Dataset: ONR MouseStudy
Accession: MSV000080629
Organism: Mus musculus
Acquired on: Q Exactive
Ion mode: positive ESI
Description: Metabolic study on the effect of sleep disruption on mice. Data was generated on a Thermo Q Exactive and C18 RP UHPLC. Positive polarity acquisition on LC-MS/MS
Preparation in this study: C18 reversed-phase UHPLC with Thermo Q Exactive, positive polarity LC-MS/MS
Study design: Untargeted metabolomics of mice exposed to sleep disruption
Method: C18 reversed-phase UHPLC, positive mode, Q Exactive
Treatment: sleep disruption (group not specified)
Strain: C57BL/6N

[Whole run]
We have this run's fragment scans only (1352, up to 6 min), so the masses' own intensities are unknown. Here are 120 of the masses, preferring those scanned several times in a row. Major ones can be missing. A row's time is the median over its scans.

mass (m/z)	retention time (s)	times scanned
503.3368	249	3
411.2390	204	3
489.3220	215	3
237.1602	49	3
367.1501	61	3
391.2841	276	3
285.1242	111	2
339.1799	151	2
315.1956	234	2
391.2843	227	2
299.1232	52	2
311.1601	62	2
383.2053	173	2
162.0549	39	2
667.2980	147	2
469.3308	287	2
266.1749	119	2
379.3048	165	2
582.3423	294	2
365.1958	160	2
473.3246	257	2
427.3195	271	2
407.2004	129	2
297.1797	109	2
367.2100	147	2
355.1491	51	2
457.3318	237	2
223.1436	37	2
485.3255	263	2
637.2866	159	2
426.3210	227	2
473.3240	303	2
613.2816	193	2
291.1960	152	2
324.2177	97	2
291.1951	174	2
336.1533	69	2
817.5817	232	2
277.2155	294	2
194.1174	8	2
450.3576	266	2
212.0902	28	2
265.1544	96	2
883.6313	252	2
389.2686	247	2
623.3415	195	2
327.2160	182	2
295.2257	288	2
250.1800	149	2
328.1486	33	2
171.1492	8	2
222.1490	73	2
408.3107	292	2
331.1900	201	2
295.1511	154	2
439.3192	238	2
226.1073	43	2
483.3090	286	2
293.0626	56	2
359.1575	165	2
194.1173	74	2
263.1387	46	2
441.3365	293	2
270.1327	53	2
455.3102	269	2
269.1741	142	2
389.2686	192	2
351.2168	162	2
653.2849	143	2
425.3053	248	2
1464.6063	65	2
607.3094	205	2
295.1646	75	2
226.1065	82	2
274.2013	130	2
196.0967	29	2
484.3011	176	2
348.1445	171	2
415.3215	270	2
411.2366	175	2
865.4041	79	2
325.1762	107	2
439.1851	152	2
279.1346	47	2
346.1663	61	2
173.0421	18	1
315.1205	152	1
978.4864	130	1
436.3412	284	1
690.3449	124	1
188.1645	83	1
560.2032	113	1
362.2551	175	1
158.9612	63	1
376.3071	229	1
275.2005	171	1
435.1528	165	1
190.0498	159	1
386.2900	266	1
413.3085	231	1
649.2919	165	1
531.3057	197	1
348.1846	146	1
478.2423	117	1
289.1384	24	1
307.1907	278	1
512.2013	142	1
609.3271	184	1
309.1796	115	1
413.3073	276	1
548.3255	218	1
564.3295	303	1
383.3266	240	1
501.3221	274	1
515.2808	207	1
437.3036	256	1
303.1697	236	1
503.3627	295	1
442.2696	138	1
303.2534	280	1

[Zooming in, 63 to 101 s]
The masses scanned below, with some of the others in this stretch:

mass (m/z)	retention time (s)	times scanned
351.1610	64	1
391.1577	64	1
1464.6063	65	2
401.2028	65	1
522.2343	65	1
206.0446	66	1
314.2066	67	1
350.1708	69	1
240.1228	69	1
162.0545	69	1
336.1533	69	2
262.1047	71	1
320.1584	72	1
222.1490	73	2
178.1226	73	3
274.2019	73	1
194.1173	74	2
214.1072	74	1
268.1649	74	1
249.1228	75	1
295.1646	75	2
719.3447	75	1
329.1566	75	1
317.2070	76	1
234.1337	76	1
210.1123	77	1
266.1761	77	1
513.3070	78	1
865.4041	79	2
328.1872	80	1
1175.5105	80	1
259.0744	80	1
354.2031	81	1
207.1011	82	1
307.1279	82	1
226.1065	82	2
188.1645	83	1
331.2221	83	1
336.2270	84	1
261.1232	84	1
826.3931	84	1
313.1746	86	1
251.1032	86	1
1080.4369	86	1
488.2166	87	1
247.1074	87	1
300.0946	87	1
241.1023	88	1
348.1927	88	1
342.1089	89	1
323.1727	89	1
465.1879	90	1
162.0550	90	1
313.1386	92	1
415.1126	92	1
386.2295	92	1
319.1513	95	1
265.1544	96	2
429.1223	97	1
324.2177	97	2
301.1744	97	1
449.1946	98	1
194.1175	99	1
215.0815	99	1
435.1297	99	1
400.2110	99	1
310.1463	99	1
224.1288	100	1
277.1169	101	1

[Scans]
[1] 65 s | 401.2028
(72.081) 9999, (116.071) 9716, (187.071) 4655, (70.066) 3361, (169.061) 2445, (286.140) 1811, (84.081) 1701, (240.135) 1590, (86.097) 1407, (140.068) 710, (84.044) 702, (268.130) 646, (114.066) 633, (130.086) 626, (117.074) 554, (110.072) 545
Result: Likely formula C17H28N4O7 ([M+H]+, ion C17H29N4O7+). Confidence 0.93.
Chance of each structure for C17H28N4O7 [M+H]+: CC(C)C(NC(=O)CNC(=O)C(N)CCC(=O)O)C(=O)N1CCCC1C(=O)O (in silico), p=16%; none of these, p=84%
Peaks: 286.140: C12H20N3O5+; 268.130: C12H18N3O4+; 240.135: C11H18N3O3+; 187.071: C7H11N2O4+; 169.061: C7H9N2O3+; 130.086: C6H12NO2+; 116.071: C5H10NO2+; 114.066: C4H8N3O+; 110.072: C5H8N3+; 86.097: C5H12N+; 84.081: C5H10N+; 84.044: C4H6NO+; 72.081: C4H10N+; 70.066: C4H8N+

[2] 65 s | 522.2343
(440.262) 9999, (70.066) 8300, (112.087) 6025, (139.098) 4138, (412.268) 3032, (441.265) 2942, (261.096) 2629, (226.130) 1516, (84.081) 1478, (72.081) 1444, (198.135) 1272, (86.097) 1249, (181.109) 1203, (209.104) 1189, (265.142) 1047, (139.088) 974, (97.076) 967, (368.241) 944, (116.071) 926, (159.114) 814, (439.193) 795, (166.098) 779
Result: By mass alone: 116.071 C5H10NO2+, 97.076 C5H9N2+, 86.097 C5H12N+, 84.081 C5H10N+, 72.081 C4H10N+, 70.066 C4H8N+. Commonly read as 70.066 (proline immonium), though other structures fit.

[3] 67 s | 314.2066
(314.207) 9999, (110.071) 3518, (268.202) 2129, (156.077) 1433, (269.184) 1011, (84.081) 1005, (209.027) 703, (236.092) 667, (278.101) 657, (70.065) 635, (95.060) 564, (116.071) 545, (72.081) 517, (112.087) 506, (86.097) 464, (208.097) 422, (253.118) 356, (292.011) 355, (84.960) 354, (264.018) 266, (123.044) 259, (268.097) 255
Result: Ion formula C15H28N3O4+; adduct and structure open. Confidence 0.98.
Peaks: 314.207: C15H28N3O4+ (precursor); 268.202: C14H26N3O2+ loss of CH2O2; 156.077: C6H10N3O2+; 123.044: C7H7O2+; 116.071: C5H10NO2+; 112.087: C5H10N3+; 110.071: C5H8N3+; 95.060: C5H7N2+; 86.097: C5H12N+; 84.081: C5H10N+; 72.081: C4H10N+; 70.065: C4H8N+

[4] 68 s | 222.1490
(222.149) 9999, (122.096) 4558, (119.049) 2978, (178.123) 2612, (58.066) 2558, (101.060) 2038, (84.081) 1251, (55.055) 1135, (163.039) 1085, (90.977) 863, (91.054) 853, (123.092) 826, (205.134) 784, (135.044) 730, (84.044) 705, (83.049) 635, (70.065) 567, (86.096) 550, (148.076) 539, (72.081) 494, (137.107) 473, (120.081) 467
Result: Ion formula C13H20NO2+; adduct and structure open. Confidence 0.95.
Peaks: 222.149: C13H20NO2+ (precursor); 178.123: C11H16NO+ loss of C2H4O; 148.076: C9H10NO+ loss of C4H10O; 135.044: C8H7O2+ loss of C5H13N; 122.096: C8H12N+; 120.081: C8H10N+; 119.049: C8H7O+; 101.060: C5H9O2+; 91.054: C7H7+; 86.096: C5H12N+; 84.081: C5H10N+; 84.044: C4H6NO+; 83.049: C5H7O+; 72.081: C4H10N+; 70.065: C4H8N+; 58.066: C3H8N+; 55.055: C4H7+

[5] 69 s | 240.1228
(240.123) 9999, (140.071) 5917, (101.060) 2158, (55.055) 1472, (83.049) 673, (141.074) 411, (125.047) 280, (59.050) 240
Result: Ion formula C12H18NO4+; adduct and structure open. Confidence 0.99.
Chance of each structure for C12H17NO4 [M+H]+: CCc1c(O)c(=O)ccn1CCCCC(=O)O (in silico), p=17%; none of these, p=83%
Peaks: 240.123: C12H18NO4+ (precursor); 140.071: C7H10NO2+; 101.060: C5H9O2+; 83.049: C5H7O+; 59.050: C3H7O+; 55.055: C4H7+

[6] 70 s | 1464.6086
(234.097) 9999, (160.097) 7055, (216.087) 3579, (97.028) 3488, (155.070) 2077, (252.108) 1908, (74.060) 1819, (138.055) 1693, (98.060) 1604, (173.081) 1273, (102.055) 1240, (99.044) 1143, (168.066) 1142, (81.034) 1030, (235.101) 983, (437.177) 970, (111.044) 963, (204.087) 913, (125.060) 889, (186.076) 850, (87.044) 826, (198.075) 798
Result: By mass alone: 168.066 C8H10NO3+, 125.060 C7H9O2+, 102.055 C4H8NO2+, 87.044 C4H7O2+, 81.034 C5H5O+, 74.060 C3H8NO+.

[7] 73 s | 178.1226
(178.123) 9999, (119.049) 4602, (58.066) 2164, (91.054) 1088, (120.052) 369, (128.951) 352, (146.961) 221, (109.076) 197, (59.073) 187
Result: Ion formula C11H16NO+; adduct and structure open. Confidence 1.00. Class: Benzene and substituted derivatives.
Chance of each structure for C11H16NO [M]+: (3-formylphenyl)methyl-trimethylazanium, C[N+](C)(C)Cc1cccc(C=O)c1, p=34%; (2-formylphenyl)methyl-trimethylazanium, C[N+](C)(C)Cc1ccccc1C=O, p=27%; trimethyl(phenacyl)azanium, C[N+](C)(C)CC(=O)c1ccccc1, p=16%; (4-formylphenyl)methyl-trimethylazanium, C[N+](C)(C)Cc1ccc(C=O)cc1, p=4%; none of these, p=19%
Peaks: 178.123: C11H16NO+ (precursor); 119.049: C8H7O+ loss of C3H9N; 91.054: C7H7+ loss of C4H9NO; 58.066: C3H8N+

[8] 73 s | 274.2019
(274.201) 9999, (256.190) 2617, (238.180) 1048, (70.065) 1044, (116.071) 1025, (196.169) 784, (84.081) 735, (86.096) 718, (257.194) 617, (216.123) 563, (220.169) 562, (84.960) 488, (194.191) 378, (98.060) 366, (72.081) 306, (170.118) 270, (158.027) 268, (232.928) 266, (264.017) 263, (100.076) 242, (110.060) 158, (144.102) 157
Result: Likely formula C14H27NO4 ([M+H]+, ion C14H28NO4+). Confidence 0.80.
Peaks: 274.201: C14H28NO4+ (precursor); 256.190: C14H26NO3+ loss of H2O; 238.180: C14H24NO2+ loss of 2 H2O; 220.169: C14H22NO+ loss of 3 H2O; 216.123: C10H18NO4+ loss of C4H10; 196.169: C12H22NO+ loss of C2H6O3; 194.191: C13H24N+ loss of CH4O4; 170.118: C9H16NO2+; 144.102: C7H14NO2+; 116.071: C5H10NO2+; 110.060: C6H8NO+; 100.076: C5H10NO+; 98.060: C5H8NO+; 86.096: C5H12N+; 84.081: C5H10N+; 72.081: C4H10N+; 70.065: C4H8N+

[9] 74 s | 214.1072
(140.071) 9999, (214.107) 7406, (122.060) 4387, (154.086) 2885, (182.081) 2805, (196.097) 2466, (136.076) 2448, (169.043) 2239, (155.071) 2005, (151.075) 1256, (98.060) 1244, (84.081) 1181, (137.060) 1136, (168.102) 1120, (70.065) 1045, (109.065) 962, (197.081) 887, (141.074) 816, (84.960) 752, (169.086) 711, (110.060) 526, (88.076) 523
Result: Likely formula C10H15NO4 ([M+H]+, ion C10H16NO4+). Confidence 0.86.
Peaks: 214.107: C10H16NO4+ (precursor); 197.081: C10H13O4+ loss of NH3; 196.097: C10H14NO3+ loss of H2O; 182.081: C9H12NO3+ loss of CH4O; 169.086: C9H13O3+ loss of CH3NO; 168.102: C9H14NO2+ loss of CH2O2; 155.071: C8H11O3+ loss of C2H5NO; 154.086: C8H12NO2+ loss of C2H4O2; 151.075: C9H11O2+ loss of CH5NO2; 140.071: C7H10NO2+ loss of C3H6O2; 137.060: C8H9O2+ loss of C2H7NO2; 136.076: C8H10NO+ loss of C2H6O3; 122.060: C7H8NO+ loss of C3H8O3; 110.060: C6H8NO+; 109.065: C7H9O+; 98.060: C5H8NO+; 88.076: C4H10NO+; 84.081: C5H10N+; 70.065: C4H8N+

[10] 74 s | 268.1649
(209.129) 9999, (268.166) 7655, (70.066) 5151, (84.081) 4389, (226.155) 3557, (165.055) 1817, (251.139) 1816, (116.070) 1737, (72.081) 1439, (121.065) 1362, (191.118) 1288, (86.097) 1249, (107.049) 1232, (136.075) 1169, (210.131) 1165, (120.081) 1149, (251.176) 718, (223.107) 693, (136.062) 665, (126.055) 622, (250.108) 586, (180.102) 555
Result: Tentative composition C13H22N3O3+. Confidence 0.74.
Peaks: 268.166: C13H22N3O3+ (precursor); 251.139: C13H19N2O3+ loss of NH3; 226.155: C11H20N3O2+ loss of C2H2O; 223.107: C11H15N2O3+ loss of C2H7N; 209.129: C11H17N2O2+ loss of C2H5NO; 191.118: C11H15N2O+ loss of C2H7NO2; 180.102: C10H14NO2+ loss of C3H8N2O; 165.055: C9H9O3+; 136.075: C8H10NO+; 126.055: C6H8NO2+; 121.065: C8H9O+; 120.081: C8H10N+; 116.070: C5H10NO2+; 107.049: C7H7O+; 86.097: C5H12N+; 84.081: C5H10N+; 72.081: C4H10N+; 70.066: C4H8N+

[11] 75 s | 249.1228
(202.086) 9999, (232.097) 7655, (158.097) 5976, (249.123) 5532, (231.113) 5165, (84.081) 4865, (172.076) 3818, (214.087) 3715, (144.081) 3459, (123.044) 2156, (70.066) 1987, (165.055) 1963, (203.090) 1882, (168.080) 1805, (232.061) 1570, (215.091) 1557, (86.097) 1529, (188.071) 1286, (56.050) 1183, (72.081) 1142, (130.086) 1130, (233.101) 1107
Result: Ion formula C13H17N2O3+; adduct and structure open. Confidence 0.99.
Peaks: 249.123: C13H17N2O3+ (precursor); 232.097: C13H14NO3+ loss of NH3; 231.113: C13H15N2O2+ loss of H2O; 214.087: C13H12NO2+ loss of H2O + NH3; 202.086: C12H12NO2+ loss of CH5NO; 188.071: C11H10NO2+ loss of C2H7NO; 172.076: C11H10NO+ loss of C2H7NO2; 168.080: C12H10N+; 165.055: C9H9O3+ loss of C4H8N2; 158.097: C11H12N+ loss of C2H5NO3; 144.081: C10H10N+; 130.086: C6H12NO2+; 123.044: C7H7O2+; 86.097: C5H12N+; 84.081: C5H10N+; 72.081: C4H10N+; 70.066: C4H8N+; 56.050: C3H6N+

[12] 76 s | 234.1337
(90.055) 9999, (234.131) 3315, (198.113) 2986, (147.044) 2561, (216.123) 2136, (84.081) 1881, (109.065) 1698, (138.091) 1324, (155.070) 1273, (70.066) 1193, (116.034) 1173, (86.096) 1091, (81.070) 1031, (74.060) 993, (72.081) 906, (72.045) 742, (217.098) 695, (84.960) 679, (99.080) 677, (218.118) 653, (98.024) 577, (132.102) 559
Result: Likely formula C10H19NO5 ([M+H]+, ion C10H20NO5+). Confidence 0.97.
Chance of each structure for C10H19NO5 [M+H]+: CC(O)C(C)(C)C(O)C(=O)NCCC(=O)O, p=45%; none of these, p=55%
Peaks: 234.131: C10H20NO5+ (precursor); 216.123: C10H18NO4+ loss of H2O; 198.113: C10H16NO3+ loss of 2 H2O; 155.070: C8H11O3+; 138.091: C8H12NO+; 132.102: C6H14NO2+; 116.034: C4H6NO3+; 109.065: C7H9O+; 99.080: C6H11O+; 98.024: C4H4NO2+; 90.055: C3H8NO2+; 86.096: C5H12N+; 84.081: C5H10N+; 81.070: C6H9+; 74.060: C3H8NO+; 72.081: C4H10N+; 72.045: C3H6NO+; 70.066: C4H8N+

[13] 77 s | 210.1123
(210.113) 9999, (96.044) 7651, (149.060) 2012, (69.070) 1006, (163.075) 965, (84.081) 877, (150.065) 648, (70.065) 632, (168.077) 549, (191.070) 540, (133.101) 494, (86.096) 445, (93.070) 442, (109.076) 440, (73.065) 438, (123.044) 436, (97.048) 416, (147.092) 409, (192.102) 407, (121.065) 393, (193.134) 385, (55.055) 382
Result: Ion formula C11H16NO3+; adduct and structure open. Confidence 0.99.
Peaks: 210.113: C11H16NO3+ (precursor); 192.102: C11H14NO2+ loss of H2O; 163.075: C10H11O2+ loss of CH5NO; 149.060: C9H9O2+ loss of C2H7NO; 123.044: C7H7O2+ loss of C4H9NO; 121.065: C8H9O+ loss of C3H7NO2; 96.044: C5H6NO+; 93.070: C7H9+; 86.096: C5H12N+; 84.081: C5H10N+; 73.065: C4H9O+; 70.065: C4H8N+; 69.070: C5H9+; 55.055: C4H7+

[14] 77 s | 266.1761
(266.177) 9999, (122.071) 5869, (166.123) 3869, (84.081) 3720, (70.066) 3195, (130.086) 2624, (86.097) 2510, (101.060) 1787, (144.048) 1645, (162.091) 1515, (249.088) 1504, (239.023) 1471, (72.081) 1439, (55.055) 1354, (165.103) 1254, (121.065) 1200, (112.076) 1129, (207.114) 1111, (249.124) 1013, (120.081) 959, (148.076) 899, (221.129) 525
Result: Tentative composition C15H24NO3+. This scan alone may not settle the call. Confidence 0.56.
Peaks: 266.177: C15H24NO3+ (precursor); 166.123: C10H16NO+; 162.091: C10H12NO+; 148.076: C9H10NO+; 130.086: C6H12NO2+; 121.065: C8H9O+; 120.081: C8H10N+; 112.076: C6H10NO+; 101.060: C5H9O2+; 86.097: C5H12N+; 84.081: C5H10N+; 72.081: C4H10N+; 70.066: C4H8N+; 55.055: C4H7+

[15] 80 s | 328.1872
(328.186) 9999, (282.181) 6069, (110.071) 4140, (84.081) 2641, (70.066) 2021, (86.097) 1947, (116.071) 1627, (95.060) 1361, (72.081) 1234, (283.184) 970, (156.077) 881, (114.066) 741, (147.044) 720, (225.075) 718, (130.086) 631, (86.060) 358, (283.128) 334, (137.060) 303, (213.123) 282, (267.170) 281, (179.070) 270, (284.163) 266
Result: Likely formula C15H25N3O5 ([M+H]+, ion C15H26N3O5+). Confidence 0.88. Class: Carboxylic acids and derivatives.
Chance of each structure for C15H25N3O5 [M+H]+: O=C(CCCCCCC(O)CO)NC(Cc1cnc[nH]1)C(=O)O (in silico), p=11%; none of these, p=89%
Peaks: 328.186: C15H26N3O5+ (precursor); 283.128: C13H19N2O5+ loss of C2H7N; 282.181: C14H24N3O3+ loss of CH2O2; 267.170: C14H23N2O3+ loss of CH3NO2; 225.075: C11H13O5+; 213.123: C10H17N2O3+; 179.070: C10H11O3+; 156.077: C6H10N3O2+; 147.044: C9H7O2+; 137.060: C8H9O2+; 130.086: C6H12NO2+; 116.071: C5H10NO2+; 114.066: C4H8N3O+; 110.071: C5H8N3+; 95.060: C5H7N2+; 86.097: C5H12N+; 86.060: C4H8NO+; 84.081: C5H10N+; 72.081: C4H10N+; 70.066: C4H8N+

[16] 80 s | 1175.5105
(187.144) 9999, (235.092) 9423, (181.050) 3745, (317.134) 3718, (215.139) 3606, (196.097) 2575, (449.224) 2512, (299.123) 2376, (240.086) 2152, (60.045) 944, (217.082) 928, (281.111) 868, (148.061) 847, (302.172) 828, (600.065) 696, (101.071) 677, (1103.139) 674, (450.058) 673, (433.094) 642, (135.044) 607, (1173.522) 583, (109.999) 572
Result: By mass alone: 101.071 C4H9N2O+, 60.045 C2H6NO+.

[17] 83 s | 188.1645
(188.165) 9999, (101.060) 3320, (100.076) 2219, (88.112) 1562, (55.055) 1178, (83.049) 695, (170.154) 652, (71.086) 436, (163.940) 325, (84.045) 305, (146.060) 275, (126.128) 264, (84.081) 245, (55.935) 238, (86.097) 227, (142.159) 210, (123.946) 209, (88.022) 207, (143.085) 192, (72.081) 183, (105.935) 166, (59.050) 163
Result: Likely formula C10H21NO2 ([M+H]+, ion C10H22NO2+). Confidence 0.99.
Peaks: 188.165: C10H22NO2+ (precursor); 170.154: C10H20NO+ loss of H2O; 142.159: C9H20N+ loss of CH2O2; 126.128: C8H16N+ loss of C2H6O2; 101.060: C5H9O2+ loss of C5H13N; 100.076: C5H10NO+ loss of C5H12O; 88.112: C5H14N+; 86.097: C5H12N+; 84.081: C5H10N+; 84.045: C4H6NO+; 83.049: C5H7O+; 72.081: C4H10N+; 71.086: C5H11+; 59.050: C3H7O+; 55.055: C4H7+

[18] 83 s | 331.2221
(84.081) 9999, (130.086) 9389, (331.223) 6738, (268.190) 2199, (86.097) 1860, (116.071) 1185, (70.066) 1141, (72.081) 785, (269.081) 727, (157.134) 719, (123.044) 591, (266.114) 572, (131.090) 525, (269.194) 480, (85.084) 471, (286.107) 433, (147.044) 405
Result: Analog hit: Lys-C8:0 | CCCCCCCC(=O)NC(CCCCN)C(=O)O | [M+H]+ | delta +58.0055 | +C2H2O2. Likely C16H30N2O5, observed as [M+H]+. Treat the relationship as a lead only.
Peaks: 331.223: C16H31N2O5+ (precursor); 268.190: C15H26NO3+ loss of CH5NO2; 130.086: C6H12NO2+; 116.071: C5H10NO2+; 86.097: C5H12N+; 84.081: C5H10N+; 72.081: C4H10N+; 70.066: C4H8N+

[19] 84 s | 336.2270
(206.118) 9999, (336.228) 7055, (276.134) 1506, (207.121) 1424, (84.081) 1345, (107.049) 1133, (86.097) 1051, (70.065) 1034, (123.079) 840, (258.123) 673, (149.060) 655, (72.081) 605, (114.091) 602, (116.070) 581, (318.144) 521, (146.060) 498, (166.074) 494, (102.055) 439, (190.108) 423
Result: Tentative composition C18H30N3O3+. Confidence 0.57.
Chance of each structure for C18H29N3O3 [M+H]+: CC(=O)NCCCCNCCCNC(=O)CCc1ccc(O)cc1 (in silico), p=17%; none of these, p=83%
Peaks: 336.228: C18H30N3O3+ (precursor); 206.118: C12H16NO2+; 149.060: C9H9O2+; 146.060: C9H8NO+; 116.070: C5H10NO2+; 114.091: C6H12NO+; 107.049: C7H7O+; 102.055: C4H8NO2+; 86.097: C5H12N+; 84.081: C5H10N+; 72.081: C4H10N+; 70.065: C4H8N+

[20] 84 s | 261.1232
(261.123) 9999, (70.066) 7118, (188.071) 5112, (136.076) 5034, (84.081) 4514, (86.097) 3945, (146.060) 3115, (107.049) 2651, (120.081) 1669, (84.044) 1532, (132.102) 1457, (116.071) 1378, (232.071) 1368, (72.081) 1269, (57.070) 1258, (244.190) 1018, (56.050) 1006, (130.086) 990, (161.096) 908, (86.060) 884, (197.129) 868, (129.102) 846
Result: Ion formula C14H17N2O3+; adduct and structure open. Confidence 1.00.
Peaks: 261.123: C14H17N2O3+ (precursor); 188.071: C11H10NO2+ loss of C3H7NO; 161.096: C11H13O+; 146.060: C9H8NO+; 136.076: C8H10NO+; 130.086: C6H12NO2+; 129.102: C6H13N2O+; 120.081: C8H10N+; 116.071: C5H10NO2+; 107.049: C7H7O+; 86.097: C5H12N+; 86.060: C4H8NO+; 84.081: C5H10N+; 84.044: C4H6NO+; 72.081: C4H10N+; 70.066: C4H8N+; 57.070: C4H9+; 56.050: C3H6N+

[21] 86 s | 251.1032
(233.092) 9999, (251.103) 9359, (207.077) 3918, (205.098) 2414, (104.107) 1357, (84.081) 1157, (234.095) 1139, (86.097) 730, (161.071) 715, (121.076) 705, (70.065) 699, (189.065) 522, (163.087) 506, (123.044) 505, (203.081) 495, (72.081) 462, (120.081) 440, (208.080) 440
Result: Ion formula C12H15N2O4+; adduct and structure open. Confidence 0.96.
Peaks: 251.103: C12H15N2O4+ (precursor); 233.092: C12H13N2O3+ loss of H2O; 207.077: C10H11N2O3+ loss of C2H4O; 205.098: C11H13N2O2+ loss of CH2O2; 203.081: C11H11N2O2+ loss of CH4O2; 189.065: C10H9N2O2+ loss of C2H6O2; 163.087: C9H11N2O+ loss of C3H4O3; 161.071: C9H9N2O+ loss of C3H6O3; 123.044: C7H7O2+; 121.076: C7H9N2+; 120.081: C8H10N+; 84.081: C5H10N+; 72.081: C4H10N+; 70.065: C4H8N+

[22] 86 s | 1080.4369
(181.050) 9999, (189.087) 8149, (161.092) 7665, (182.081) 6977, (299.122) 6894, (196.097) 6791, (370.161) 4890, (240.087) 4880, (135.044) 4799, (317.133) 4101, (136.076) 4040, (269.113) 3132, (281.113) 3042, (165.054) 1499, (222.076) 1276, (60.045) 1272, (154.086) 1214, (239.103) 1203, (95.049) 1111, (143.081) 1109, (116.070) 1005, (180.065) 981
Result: By mass alone: 143.081 C6H11N2O2+, 116.070 C5H10NO2+, 60.045 C2H6NO+.

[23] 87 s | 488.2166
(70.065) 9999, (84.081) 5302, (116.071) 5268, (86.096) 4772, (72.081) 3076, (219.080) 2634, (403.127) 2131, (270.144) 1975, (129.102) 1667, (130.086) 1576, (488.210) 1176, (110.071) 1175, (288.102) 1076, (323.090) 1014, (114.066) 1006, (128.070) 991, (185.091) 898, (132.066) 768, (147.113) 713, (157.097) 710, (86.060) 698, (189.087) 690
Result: By mass alone: 147.113 C6H15N2O2+, 132.066 C5H10NO3+, 116.071 C5H10NO2+, 86.096 C5H12N+, 86.060 C4H8NO+, 84.081 C5H10N+, 72.081 C4H10N+, 70.065 C4H8N+. Commonly read as 86.096 (leucine or isoleucine immonium), 84.081 (lysine or pipecolate immonium), 70.065 (proline immonium), though other structures fit.

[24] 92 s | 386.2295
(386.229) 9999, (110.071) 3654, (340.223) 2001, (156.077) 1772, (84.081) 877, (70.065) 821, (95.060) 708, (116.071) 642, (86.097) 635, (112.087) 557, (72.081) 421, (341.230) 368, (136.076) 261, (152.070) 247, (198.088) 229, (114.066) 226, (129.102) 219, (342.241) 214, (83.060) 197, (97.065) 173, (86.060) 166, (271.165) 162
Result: Tentative composition C18H32N3O6+. Confidence 0.89. Class: Carboxylic acids and derivatives.
Peaks: 386.229: C18H32N3O6+ (precursor); 340.223: C17H30N3O4+ loss of CH2O2; 271.165: C13H23N2O4+; 198.088: C8H12N3O3+; 156.077: C6H10N3O2+; 152.070: C8H10NO2+; 136.076: C8H10NO+; 129.102: C6H13N2O+; 116.071: C5H10NO2+; 114.066: C4H8N3O+; 112.087: C5H10N3+; 110.071: C5H8N3+; 95.060: C5H7N2+; 86.097: C5H12N+; 86.060: C4H8NO+; 84.081: C5H10N+; 83.060: C4H7N2+; 72.081: C4H10N+; 70.065: C4H8N+

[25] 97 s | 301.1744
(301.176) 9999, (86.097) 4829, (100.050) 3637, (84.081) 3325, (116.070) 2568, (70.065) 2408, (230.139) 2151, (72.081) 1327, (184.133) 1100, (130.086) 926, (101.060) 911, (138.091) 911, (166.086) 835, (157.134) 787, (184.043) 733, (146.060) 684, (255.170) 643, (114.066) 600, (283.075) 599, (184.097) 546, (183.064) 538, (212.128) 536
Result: Likely formula C14H24N2O5 ([M+H]+, ion C14H25N2O5+). Confidence 0.94. Class: Carboxylic acids and derivatives.
Peaks: 301.176: C14H25N2O5+ (precursor); 255.170: C13H23N2O3+ loss of CH2O2; 230.139: C11H20NO4+ loss of C3H5NO; 212.128: C11H18NO3+ loss of C3H7NO2; 184.133: C10H18NO2+; 184.097: C9H14NO3+; 183.064: C9H11O4+; 166.086: C9H12NO2+; 157.134: C8H17N2O+; 146.060: C9H8NO+; 138.091: C8H12NO+; 130.086: C6H12NO2+; 116.070: C5H10NO2+; 101.060: C5H9O2+; 86.097: C5H12N+; 84.081: C5H10N+; 72.081: C4H10N+; 70.065: C4H8N+

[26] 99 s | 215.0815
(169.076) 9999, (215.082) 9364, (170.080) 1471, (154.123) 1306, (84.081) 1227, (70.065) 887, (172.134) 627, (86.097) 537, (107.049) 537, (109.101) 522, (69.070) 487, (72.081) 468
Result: Likely formula C12H10N2O2 ([M+H]+, ion C12H11N2O2+). Confidence 0.83.
Chance of each structure for C12H10N2O2 [M+H]+: 4,9-dihydro-3H-pyrido[3,4-b]indole-3-carboxylic acid, O=C(O)C1Cc2c([nH]c3ccccc23)C=N1, p=48%; none of these, p=52%
Peaks: 215.082: C12H11N2O2+ (precursor); 169.076: C11H9N2+ loss of CH2O2; 107.049: C7H7O+

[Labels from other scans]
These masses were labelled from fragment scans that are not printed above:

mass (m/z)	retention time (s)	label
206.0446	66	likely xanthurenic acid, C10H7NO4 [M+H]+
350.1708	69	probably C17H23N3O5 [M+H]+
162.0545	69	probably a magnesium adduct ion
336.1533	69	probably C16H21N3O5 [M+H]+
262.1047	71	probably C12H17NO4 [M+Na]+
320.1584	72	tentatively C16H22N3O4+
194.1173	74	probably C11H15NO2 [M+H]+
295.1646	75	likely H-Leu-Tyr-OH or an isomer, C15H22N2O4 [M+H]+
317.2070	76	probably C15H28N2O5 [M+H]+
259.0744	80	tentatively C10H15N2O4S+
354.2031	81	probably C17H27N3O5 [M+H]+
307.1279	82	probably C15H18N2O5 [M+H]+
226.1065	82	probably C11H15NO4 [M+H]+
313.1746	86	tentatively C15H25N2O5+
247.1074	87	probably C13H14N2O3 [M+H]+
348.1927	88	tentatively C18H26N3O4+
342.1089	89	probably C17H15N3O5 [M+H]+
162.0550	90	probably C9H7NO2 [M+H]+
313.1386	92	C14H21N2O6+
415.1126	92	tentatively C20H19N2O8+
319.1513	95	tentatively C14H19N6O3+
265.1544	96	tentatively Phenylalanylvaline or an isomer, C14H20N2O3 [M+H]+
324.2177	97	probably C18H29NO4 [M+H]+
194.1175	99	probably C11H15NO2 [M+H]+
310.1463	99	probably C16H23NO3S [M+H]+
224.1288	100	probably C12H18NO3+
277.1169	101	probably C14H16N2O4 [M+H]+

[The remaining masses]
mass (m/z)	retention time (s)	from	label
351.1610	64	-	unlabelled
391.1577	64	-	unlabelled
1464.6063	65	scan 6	unlabelled
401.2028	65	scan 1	probably C17H28N4O7 [M+H]+
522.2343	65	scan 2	unlabelled
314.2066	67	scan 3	C15H28N3O4+
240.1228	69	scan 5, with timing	probably [M+H]+ of the molecule that gives 262.1047 (C12H17NO4)
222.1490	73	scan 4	C13H20NO2+
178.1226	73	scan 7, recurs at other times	C11H16NO+ (perhaps background, or a peak's tail)
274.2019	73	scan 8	probably C14H27NO4 [M+H]+
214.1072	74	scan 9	probably C10H15NO4 [M+H]+
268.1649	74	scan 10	tentatively C13H22N3O3+
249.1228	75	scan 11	C13H17N2O3+
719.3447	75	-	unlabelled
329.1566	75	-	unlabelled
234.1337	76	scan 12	probably C10H19NO5 [M+H]+
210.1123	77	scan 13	C11H16NO3+
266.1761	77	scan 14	tentatively C15H24NO3+
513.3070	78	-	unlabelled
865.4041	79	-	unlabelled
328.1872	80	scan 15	probably C15H25N3O5 [M+H]+
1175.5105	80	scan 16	unlabelled
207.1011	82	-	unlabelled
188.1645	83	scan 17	probably C10H21NO2 [M+H]+
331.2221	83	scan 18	probably C16H30N2O5 [M+H]+
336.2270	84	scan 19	tentatively C18H30N3O3+
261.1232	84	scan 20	C14H17N2O3+
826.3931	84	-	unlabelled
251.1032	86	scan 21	C12H15N2O4+
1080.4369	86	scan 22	unlabelled
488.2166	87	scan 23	unlabelled
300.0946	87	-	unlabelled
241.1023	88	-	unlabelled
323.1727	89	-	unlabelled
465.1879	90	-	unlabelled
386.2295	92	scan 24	tentatively C18H32N3O6+
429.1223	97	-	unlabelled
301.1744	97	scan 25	probably C14H24N2O5 [M+H]+
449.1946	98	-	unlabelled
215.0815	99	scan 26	probably C12H10N2O2 [M+H]+
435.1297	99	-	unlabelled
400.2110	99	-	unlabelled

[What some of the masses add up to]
- At 71 s, 2 masses probably come from one molecule, C12H17NO4: 262.1047 [M+Na]+ and 240.1228 [M+H]+.